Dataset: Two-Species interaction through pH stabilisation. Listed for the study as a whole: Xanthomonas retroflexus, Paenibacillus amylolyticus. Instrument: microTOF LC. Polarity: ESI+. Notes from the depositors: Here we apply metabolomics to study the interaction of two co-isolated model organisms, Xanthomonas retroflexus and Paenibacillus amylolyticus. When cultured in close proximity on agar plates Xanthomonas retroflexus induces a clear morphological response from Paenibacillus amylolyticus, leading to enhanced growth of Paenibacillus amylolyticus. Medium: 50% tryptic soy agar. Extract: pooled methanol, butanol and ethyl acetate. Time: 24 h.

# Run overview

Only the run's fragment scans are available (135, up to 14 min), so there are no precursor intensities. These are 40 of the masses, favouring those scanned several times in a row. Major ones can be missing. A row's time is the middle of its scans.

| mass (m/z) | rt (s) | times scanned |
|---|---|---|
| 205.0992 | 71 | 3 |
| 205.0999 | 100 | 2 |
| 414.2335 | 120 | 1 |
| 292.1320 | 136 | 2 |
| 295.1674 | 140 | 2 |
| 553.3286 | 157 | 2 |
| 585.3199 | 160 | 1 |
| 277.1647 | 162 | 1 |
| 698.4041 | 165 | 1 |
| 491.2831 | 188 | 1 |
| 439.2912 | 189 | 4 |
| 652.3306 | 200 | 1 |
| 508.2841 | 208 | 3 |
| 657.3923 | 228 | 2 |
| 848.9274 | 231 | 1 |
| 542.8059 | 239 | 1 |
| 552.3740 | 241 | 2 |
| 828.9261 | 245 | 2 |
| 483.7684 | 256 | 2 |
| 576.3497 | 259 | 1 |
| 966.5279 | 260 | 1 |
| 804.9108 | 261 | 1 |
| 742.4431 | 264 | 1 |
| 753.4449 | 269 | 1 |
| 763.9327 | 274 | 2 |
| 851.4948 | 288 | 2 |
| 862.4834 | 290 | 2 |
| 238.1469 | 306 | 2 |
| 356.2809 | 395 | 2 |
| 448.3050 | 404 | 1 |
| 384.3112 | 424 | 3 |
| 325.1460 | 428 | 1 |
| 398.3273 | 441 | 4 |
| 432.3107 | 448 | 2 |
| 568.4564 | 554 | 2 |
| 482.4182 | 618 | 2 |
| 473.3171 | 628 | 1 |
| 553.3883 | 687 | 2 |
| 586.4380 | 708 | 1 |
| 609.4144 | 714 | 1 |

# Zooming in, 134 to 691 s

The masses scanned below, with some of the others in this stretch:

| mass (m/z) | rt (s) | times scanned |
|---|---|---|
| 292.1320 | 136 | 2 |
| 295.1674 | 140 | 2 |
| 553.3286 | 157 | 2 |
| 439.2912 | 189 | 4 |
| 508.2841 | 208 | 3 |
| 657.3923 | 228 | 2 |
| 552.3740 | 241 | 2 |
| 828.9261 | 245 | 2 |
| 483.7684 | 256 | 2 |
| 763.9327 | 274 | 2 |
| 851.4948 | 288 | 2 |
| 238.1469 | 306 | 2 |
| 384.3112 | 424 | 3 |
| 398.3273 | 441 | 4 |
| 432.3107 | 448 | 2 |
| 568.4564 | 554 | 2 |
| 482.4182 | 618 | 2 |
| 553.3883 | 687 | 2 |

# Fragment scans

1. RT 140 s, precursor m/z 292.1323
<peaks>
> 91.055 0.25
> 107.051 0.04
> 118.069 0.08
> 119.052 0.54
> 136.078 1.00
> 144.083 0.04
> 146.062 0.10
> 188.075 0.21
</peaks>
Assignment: Tentative composition C14H18N3O4+. This scan alone may not settle the call. Confidence 0.79.
Fragment ions: 146.062 C9H8NO+; 144.083 C10H10N+; 136.078 C8H10NO+; 119.052 C8H7O+; 107.051 C7H7O+; 91.055 C7H7+
Structure candidates for C14H17N3O4 [M+H]+, most likely first: NC(CO)C(=O)NC(Cc1c[nH]c2ccccc12)C(=O)O: 0.27; not listed: 0.73

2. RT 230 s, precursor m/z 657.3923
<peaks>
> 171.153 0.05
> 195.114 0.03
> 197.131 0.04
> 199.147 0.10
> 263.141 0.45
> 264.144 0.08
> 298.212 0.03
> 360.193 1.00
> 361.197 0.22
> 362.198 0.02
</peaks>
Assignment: [M+H]+ of C34H52N6O7; probably CC(C)C(N)C(=O)NC(C(=O)NC(C(=O)N1CCCC1C(=O)N1CCCC1C(=O)NC(Cc1ccccc1)C(=O)O)C(C)C)C(C)C or a near isomer. Confidence 0.72. Likely class: Polypeptides.

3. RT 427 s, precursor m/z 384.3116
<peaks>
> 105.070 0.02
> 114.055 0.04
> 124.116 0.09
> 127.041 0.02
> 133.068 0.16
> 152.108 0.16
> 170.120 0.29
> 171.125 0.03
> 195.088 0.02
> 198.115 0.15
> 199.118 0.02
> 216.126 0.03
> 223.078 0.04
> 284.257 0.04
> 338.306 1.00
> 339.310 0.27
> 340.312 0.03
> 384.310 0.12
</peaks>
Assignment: Tentative composition C22H42NO4+. Confidence 0.75.
Fragment ions: 384.310 C22H42NO4+ precursor; 338.306 C21H40NO2+ (CH2O2 lost); 284.257 C17H34NO2+; 198.115 C10H16NO3+; 170.120 C9H16NO2+; 152.108 C9H14NO+

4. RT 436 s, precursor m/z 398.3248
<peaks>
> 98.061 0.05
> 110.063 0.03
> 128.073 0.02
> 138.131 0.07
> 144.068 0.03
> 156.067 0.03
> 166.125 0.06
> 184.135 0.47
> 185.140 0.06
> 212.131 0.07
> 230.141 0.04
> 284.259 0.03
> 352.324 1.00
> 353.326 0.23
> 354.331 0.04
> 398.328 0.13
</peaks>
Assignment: Tentative composition C23H44NO4+. Confidence 0.75.
Fragment ions: 398.328 C23H44NO4+ precursor; 352.324 C22H42NO2+ (CH2O2 lost); 212.131 C11H18NO3+; 184.135 C10H18NO2+; 166.125 C10H16NO+; 98.061 C5H8NO+

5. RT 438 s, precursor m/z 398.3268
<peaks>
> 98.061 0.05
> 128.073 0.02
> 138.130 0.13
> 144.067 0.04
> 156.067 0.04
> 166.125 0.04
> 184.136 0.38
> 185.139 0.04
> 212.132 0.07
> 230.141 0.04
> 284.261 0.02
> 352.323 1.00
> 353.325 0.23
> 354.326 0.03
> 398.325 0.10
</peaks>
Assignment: Tentative composition C23H44NO4+. Confidence 0.75.
Fragment ions: 398.325 C23H44NO4+ precursor; 352.323 C22H42NO2+ (CH2O2 lost); 212.132 C11H18NO3+; 184.136 C10H18NO2+; 166.125 C10H16NO+; 144.067 C6H10NO3+; 98.061 C5H8NO+

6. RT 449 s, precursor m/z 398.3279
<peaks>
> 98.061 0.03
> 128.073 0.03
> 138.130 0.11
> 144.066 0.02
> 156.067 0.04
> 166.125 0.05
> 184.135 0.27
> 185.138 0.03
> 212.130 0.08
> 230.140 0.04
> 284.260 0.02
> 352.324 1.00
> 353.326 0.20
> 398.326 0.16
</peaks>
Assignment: Tentative composition C23H44NO4+. Confidence 0.75.
Fragment ions: 398.326 C23H44NO4+ precursor; 352.324 C22H42NO2+ (CH2O2 lost); 230.140 C11H20NO4+; 212.130 C11H18NO3+; 184.135 C10H18NO2+; 166.125 C10H16NO+; 138.130 C9H16N+

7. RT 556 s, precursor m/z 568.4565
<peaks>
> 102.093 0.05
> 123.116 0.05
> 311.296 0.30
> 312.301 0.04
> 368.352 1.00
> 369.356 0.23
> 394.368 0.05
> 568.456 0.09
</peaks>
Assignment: Ion C33H62NO6+, likely [M+H]+ of C33H61NO6; structure open. Confidence 0.85.
Fragment ions: 568.456 C33H62NO6+ precursor; 394.368 C25H48NO2+; 368.352 C23H46NO2+; 311.296 C20H39O2+; 123.116 C9H15+; 102.093 C5H12NO+
Structure candidates for C33H61NO6 [M+H]+, most likely first: CCCCCCCCCCCCCCCCCC(=O)OCCN1C(C)(C)CC(OC(=O)CCC(=O)O)CC1(C)C (in silico): 0.21; not listed: 0.79

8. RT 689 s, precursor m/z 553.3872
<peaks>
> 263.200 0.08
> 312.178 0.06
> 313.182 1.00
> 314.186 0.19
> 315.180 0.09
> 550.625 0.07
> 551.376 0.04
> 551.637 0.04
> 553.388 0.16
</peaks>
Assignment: Ion C30H58NaO5S+, likely [M+Na]+ of C30H58O5S; structure open. Confidence 0.70.
Structure candidates for C30H58O5S [M+Na]+, most likely first: Didodecyl 3,3'-sulphinylbispropionate, CCCCCCCCCCCCOC(=O)CC[S+]([O-])CCC(=O)OCCCCCCCCCCCC: 0.37; not listed: 0.63

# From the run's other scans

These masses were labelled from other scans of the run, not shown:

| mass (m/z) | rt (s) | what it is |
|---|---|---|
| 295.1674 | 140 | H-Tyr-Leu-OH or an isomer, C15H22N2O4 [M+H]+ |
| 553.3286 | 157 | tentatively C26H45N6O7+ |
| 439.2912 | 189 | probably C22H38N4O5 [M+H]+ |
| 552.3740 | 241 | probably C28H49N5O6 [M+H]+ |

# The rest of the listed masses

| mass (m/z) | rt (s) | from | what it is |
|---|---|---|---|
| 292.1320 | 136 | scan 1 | tentatively C14H18N3O4+ |
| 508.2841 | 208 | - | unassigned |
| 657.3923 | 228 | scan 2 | likely CC(C)C(N)C(=O)NC(C(=O)NC(C(=O)N1CCCC1C(=O)N1CCCC1C(=O)NC(Cc1ccccc1)C(=O)O)C(C)C)C(C)C or an isomer, C34H52N6O7 [M+H]+ |
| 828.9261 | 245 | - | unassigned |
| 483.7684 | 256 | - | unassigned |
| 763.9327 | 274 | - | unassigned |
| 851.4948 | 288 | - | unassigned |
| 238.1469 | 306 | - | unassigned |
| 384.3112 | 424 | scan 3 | tentatively C22H42NO4+ |
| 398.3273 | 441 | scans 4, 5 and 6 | tentatively C23H44NO4+ |
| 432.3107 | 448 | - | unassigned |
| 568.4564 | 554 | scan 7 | probably C33H61NO6 [M+H]+ |
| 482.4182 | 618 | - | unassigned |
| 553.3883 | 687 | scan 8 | probably C30H58O5S [M+Na]+ |